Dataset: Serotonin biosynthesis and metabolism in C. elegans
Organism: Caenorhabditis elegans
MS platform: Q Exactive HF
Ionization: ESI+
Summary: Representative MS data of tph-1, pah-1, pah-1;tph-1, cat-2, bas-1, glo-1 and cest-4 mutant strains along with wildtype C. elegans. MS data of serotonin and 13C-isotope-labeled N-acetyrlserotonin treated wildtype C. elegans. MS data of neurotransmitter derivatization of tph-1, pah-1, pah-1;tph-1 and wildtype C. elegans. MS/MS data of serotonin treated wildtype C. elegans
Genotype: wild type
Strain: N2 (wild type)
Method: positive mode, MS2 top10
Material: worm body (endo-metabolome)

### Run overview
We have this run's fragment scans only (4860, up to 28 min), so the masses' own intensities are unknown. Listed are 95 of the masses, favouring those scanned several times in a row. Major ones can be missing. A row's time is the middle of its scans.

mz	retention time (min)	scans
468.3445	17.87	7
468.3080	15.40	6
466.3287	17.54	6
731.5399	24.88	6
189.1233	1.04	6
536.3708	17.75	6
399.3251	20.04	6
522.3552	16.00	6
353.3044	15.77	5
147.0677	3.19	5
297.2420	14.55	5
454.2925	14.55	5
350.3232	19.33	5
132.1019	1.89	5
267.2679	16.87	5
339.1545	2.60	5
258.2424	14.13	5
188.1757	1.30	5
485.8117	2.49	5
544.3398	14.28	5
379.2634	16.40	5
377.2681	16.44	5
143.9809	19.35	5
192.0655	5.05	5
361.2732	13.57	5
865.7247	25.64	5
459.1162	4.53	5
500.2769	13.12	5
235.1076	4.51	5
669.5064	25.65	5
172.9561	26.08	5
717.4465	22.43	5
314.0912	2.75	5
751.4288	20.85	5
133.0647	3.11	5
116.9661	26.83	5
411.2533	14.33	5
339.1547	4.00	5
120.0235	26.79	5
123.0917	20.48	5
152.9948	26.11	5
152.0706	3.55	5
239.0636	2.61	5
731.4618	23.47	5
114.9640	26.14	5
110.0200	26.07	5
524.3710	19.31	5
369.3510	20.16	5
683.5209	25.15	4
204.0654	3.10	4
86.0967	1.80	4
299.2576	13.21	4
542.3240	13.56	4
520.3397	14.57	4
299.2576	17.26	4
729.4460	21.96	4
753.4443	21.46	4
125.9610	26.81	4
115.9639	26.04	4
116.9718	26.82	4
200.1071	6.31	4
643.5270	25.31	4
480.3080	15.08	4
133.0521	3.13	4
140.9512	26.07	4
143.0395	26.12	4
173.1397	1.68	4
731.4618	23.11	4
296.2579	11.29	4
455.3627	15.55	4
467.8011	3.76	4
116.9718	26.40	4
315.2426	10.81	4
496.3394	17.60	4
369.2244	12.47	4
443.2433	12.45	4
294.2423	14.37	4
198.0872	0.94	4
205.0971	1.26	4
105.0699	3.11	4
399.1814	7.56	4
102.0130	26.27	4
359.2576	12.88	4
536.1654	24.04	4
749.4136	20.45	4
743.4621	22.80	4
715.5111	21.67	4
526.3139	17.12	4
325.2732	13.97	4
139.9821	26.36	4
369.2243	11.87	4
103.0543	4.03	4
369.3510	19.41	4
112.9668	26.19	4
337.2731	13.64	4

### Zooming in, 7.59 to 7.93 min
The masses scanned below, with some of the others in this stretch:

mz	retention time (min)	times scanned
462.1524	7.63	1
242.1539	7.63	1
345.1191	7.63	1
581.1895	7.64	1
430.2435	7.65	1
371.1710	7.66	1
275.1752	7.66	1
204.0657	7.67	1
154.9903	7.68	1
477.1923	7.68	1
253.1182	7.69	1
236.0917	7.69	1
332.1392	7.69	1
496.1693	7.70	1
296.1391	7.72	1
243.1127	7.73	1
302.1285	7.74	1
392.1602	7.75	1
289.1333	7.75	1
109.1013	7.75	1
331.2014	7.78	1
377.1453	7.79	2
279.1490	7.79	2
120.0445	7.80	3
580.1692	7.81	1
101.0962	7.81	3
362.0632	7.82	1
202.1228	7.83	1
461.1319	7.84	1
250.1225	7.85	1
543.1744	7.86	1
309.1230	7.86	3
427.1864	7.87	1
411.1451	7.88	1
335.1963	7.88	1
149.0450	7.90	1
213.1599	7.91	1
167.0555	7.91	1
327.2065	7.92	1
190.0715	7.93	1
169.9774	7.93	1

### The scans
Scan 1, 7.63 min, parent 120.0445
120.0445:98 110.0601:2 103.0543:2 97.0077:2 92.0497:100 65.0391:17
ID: Best structure, with high confidence: 2-Aminobenzoic acid, Nc1ccccc1C(=O)O (C7H7NO2, [M+H-H2O]+). Confidence 0.93.
Peak formulas, by exact mass:
  120.0445: C7H6NO+ (precursor)
  92.0497: C6H6N+
  65.0391: C5H5+
Chance of each structure for C7H7NO2 [M+H-H2O]+:
  2-Aminobenzoic acid, Nc1ccccc1C(=O)O (93%)
  something else (7%)

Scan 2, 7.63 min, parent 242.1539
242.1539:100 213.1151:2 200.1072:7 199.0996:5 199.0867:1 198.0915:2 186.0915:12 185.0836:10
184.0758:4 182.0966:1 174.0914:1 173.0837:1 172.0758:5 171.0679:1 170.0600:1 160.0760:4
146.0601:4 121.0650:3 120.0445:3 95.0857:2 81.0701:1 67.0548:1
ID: Formula only (level 4): ion C16H20NO+; adduct uncertain.
Peak formulas, by exact mass:
  242.1539: C16H20NO+ (precursor)
  213.1151: C14H15NO+•
  200.1072: C13H14NO+
  199.0996: C13H13NO+•
  198.0915: C13H12NO+
  186.0915: C12H12NO+
  185.0836: C12H11NO+•
  184.0758: C12H10NO+
  182.0966: C13H12N+
  174.0914: C11H12NO+
  172.0758: C11H10NO+
  170.0600: C11H8NO+
  160.0760: C10H10NO+
  146.0601: C9H8NO+
  121.0650: C8H9O+
  120.0445: C7H6NO+
  95.0857: C7H11+
  81.0701: C6H9+
  67.0548: C5H7+

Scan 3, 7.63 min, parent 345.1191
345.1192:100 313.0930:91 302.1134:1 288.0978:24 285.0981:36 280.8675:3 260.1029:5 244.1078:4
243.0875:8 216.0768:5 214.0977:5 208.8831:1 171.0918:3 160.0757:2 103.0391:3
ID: C16H17N4O5+; most likely C16H16N4O5 as [M+H]+. No structure assigned. Confidence 0.96.
Peak formulas, by exact mass:
  345.1192: C16H17N4O5+ (precursor)
  313.0930: C15H13N4O4+
  288.0978: C14H14N3O4+
  285.0981: C14H13N4O3+
  260.1029: C13H14N3O3+
  244.1078: C13H14N3O2+
  243.0875: C12H11N4O2+
  216.0768: C11H10N3O2+
  214.0977: C12H12N3O+

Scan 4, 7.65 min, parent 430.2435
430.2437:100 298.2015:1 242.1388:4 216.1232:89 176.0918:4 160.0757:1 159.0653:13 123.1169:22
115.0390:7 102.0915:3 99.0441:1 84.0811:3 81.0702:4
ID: The ion is C21H36NO8+. Confidence 0.99.
Peak formulas, by exact mass:
  430.2437: C21H36NO8+ (precursor)
  242.1388: C12H20NO4+
  216.1232: C10H18NO4+
  176.0918: C7H14NO4+
  159.0653: C7H11O4+
  123.1169: C9H15+
  115.0390: C5H7O3+
  81.0702: C6H9+

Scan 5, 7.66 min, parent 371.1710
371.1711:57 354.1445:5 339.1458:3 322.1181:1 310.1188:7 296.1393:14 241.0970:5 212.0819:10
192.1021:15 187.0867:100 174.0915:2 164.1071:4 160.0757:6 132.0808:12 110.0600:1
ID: Ion formula probably C19H23N4O4+. Confidence 0.86.
Peak formulas, by exact mass:
  371.1711: C19H23N4O4+ (precursor)
  354.1445: C19H20N3O4+
  310.1188: C17H16N3O3+
  296.1393: C17H18N3O2+
  241.0970: C14H13N2O2+
  212.0819: C12H10N3O+
  192.1021: C11H14NO2+
  187.0867: C11H11N2O+
  160.0757: C10H10NO+
  132.0808: C9H10N+

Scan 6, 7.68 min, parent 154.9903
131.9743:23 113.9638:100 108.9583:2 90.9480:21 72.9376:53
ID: Likely inorganic or metal-containing ion. Confidence 0.80.

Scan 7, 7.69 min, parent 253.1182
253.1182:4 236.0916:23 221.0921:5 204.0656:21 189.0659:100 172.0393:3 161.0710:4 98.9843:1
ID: The ion is C12H17N2O4+. Confidence 0.98.
Peak formulas, by exact mass:
  253.1182: C12H17N2O4+ (precursor)
  236.0916: C12H14NO4+
  221.0921: C11H13N2O3+
  204.0656: C11H10NO3+
  189.0659: C10H9N2O2+

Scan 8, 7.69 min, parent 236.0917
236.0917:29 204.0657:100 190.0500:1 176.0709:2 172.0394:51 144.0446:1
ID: The ion is C12H14NO4+. Confidence 0.98.
Peak formulas, by exact mass:
  236.0917: C12H14NO4+ (precursor)
  204.0657: C11H10NO3+
  172.0394: C10H6NO2+

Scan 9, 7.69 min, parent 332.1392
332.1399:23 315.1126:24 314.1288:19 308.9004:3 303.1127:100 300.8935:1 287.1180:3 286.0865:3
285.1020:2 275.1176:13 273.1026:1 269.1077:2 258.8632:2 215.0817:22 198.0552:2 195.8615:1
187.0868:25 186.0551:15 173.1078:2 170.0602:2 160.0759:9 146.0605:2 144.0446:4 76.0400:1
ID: C20H18N3O2+; most likely C20H17N3O2 as [M+H]+. No structure assigned. Confidence 0.97.
Peak formulas, by exact mass:
  332.1399: C20H18N3O2+ (precursor)
  315.1126: C20H15N2O2+
  314.1288: C20H16N3O+
  303.1127: C19H15N2O2+
  275.1176: C18H15N2O+
  215.0817: C12H11N2O2+
  187.0868: C11H11N2O+
  186.0551: C11H8NO2+
  160.0759: C10H10NO+
  144.0446: C9H6NO+
Chance of each structure for C20H17N3O2 [M+H]+:
  O=CN(CCc1c[nH]c2ccccc12)C(=O)c1cc2ccccc2[nH]1 (7%)
  O=C(c1c[nH]c2ccccc12)C1NCCc2c1[nH]c1ccc(O)cc21 (in silico) (7%)
  something else (86%)

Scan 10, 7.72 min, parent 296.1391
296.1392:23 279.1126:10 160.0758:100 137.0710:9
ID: C17H18N3O2+; most likely C17H17N3O2 as [M+H]+. No structure assigned. Confidence 0.98.
Peak formulas, by exact mass:
  296.1392: C17H18N3O2+ (precursor)
  279.1126: C17H15N2O2+
  160.0758: C10H10NO+
  137.0710: C7H9N2O+

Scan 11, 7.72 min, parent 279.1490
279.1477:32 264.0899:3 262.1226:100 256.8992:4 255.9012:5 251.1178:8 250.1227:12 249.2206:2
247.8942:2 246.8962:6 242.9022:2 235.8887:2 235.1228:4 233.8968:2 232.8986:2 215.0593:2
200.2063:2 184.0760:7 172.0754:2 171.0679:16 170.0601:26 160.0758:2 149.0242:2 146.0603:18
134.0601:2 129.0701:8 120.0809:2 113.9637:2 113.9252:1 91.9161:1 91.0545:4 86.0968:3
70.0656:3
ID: C18H19N2O+; most likely C18H18N2O as [M+H]+. No structure assigned. Confidence 0.84.
Peak formulas, by exact mass:
  279.1477: C18H19N2O+ (precursor)
  262.1226: C18H16NO+
  251.1178: C16H15N2O+
  250.1227: C17H16NO+
  235.1228: C16H15N2+
  184.0760: C12H10NO+
  171.0679: C11H9NO+•
  170.0601: C11H8NO+
  146.0603: C9H8NO+
  129.0701: C10H9+
Chance of each structure for C18H18N2O [M+H]+:
  1-benzyl-2,3,4,9-tetrahydro-1H-pyrido[3,4-b]indol-6-ol, Oc1ccc2[nH]c3c(c2c1)CCNC3Cc1ccccc1 (45%)
  Oc1ccc2[nH]cc(CCNC=Cc3ccccc3)c2c1 (in silico) (3%)
  something else (52%)

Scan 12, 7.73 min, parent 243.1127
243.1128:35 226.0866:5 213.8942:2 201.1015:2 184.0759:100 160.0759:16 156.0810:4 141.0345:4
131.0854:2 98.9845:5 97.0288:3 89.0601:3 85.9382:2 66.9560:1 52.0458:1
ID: The ion is best explained as C14H15N2O2+.
Peak formulas, by exact mass:
  243.1128: C14H15N2O2+ (precursor)
  226.0866: C14H12NO2+
  184.0759: C12H10NO+
  160.0759: C10H10NO+
  156.0810: C11H10N+

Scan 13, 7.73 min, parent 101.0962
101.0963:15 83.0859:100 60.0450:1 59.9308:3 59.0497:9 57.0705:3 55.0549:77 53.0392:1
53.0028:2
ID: C6H13O+; most likely C6H12O as [M+H]+. No structure assigned. Confidence 0.74.
Peak formulas, by exact mass:
  101.0963: C6H13O+ (precursor)
  83.0859: C6H11+
  59.0497: C3H7O+
  55.0549: C4H7+

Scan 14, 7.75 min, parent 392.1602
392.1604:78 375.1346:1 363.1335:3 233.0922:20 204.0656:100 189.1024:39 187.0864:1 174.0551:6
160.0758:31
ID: C22H22N3O4+; most likely C22H21N3O4 as [M+H]+. No structure assigned. Confidence 0.93.
Peak formulas, by exact mass:
  392.1604: C22H22N3O4+ (precursor)
  233.0922: C12H13N2O3+
  204.0656: C11H10NO3+
  189.1024: C11H13N2O+
  174.0551: C10H8NO2+
  160.0758: C10H10NO+

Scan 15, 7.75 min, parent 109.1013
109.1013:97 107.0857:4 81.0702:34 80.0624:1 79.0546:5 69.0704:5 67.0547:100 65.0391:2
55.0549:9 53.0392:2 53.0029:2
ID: The ion is C8H13+. Confidence 1.00.
Peak formulas, by exact mass:
  109.1013: C8H13+ (precursor)
  81.0702: C6H9+
  79.0546: C6H7+
  69.0704: C5H9+
  67.0547: C5H7+
  55.0549: C4H7+

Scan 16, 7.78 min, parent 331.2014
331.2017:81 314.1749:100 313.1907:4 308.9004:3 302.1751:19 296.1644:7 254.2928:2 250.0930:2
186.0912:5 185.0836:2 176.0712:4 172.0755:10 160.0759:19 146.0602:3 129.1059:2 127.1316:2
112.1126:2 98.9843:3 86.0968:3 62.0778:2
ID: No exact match. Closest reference: Piperine, O=C(C=CC=Cc1ccc2c(c1)OCO2)N1CCCCC1 ([M+NH4]+ 303.1703), shifted by +28.0313 (+C2H4). Formula C19H23NO3, [M+NH4]+. Treat the relationship as a lead only.
Peak formulas, by exact mass:
  331.2017: C19H27N2O3+ (precursor)
  314.1749: C19H24NO3+
  302.1751: C18H24NO3+
  296.1644: C19H22NO2+
  186.0912: C12H12NO+
  172.0755: C11H10NO+
  160.0759: C10H10NO+
  146.0602: C9H8NO+

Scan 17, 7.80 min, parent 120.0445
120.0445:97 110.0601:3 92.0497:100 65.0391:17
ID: Best structure, with high confidence: 2-Aminobenzoic acid, Nc1ccccc1C(=O)O (C7H7NO2, [M+H-H2O]+). Confidence 0.94.
Peak formulas, by exact mass:
  120.0445: C7H6NO+ (precursor)
  92.0497: C6H6N+
  65.0391: C5H5+
Chance of each structure for C7H7NO2 [M+H-H2O]+:
  2-Aminobenzoic acid, Nc1ccccc1C(=O)O (94%)
  something else (6%)

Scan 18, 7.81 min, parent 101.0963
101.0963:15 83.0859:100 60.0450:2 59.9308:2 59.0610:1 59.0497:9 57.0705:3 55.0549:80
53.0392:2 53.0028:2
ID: C6H13O+; most likely C6H12O as [M+H]+. No structure assigned. Confidence 0.89.
Peak formulas, by exact mass:
  101.0963: C6H13O+ (precursor)
  83.0859: C6H11+
  59.0497: C3H7O+
  55.0549: C4H7+
Chance of each structure for C6H12O [M+H]+:
  Ethyl isopropyl ketone, CCC(=O)C(C)C (12%)
  Methyl isobutyl ketone, CC(=O)CC(C)C (3%)
  something else (85%)

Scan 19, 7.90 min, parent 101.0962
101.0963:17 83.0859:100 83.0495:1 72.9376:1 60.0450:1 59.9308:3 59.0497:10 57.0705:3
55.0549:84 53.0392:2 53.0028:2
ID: C6H13O+; most likely C6H12O as [M+H]+. No structure assigned. Confidence 0.74.
Peak formulas, by exact mass:
  101.0963: C6H13O+ (precursor)
  83.0859: C6H11+
  59.0497: C3H7O+
  55.0549: C4H7+

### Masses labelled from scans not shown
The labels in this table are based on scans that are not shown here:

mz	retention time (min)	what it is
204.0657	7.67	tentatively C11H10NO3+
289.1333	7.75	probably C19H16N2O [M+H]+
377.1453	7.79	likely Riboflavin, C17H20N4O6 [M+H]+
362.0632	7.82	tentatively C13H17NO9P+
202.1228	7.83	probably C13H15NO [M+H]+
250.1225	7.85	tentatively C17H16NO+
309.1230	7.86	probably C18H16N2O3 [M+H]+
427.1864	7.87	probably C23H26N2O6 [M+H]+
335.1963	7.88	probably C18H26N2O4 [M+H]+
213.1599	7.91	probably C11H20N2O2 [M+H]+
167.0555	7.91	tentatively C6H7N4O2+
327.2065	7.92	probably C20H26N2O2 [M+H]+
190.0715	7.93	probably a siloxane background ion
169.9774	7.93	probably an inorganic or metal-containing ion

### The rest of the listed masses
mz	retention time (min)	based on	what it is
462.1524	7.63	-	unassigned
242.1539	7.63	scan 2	C16H20NO+
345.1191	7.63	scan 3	probably C16H16N4O5 [M+H]+
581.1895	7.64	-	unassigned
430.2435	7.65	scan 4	C21H36NO8+
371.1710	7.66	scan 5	tentatively C19H23N4O4+
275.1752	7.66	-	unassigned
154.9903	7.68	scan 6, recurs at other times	probably an inorganic or metal-containing ion (perhaps background, or a peak's tail)
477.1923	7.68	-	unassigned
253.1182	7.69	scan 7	C12H17N2O4+
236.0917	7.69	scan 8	C12H14NO4+
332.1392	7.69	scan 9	probably C20H17N3O2 [M+H]+
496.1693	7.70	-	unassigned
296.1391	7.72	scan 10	probably C17H17N3O2 [M+H]+
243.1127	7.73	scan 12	C14H15N2O2+
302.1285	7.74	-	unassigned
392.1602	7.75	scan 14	probably C22H21N3O4 [M+H]+
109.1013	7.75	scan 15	C8H13+
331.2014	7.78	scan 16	probably C19H23NO3 [M+NH4]+
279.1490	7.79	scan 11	probably C18H18N2O [M+H]+
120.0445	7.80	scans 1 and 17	2-Aminobenzoic acid, C7H7NO2 [M+H-H2O]+
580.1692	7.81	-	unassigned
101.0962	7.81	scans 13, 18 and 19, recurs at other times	probably C6H12O [M+H]+ (perhaps background, or a peak's tail)
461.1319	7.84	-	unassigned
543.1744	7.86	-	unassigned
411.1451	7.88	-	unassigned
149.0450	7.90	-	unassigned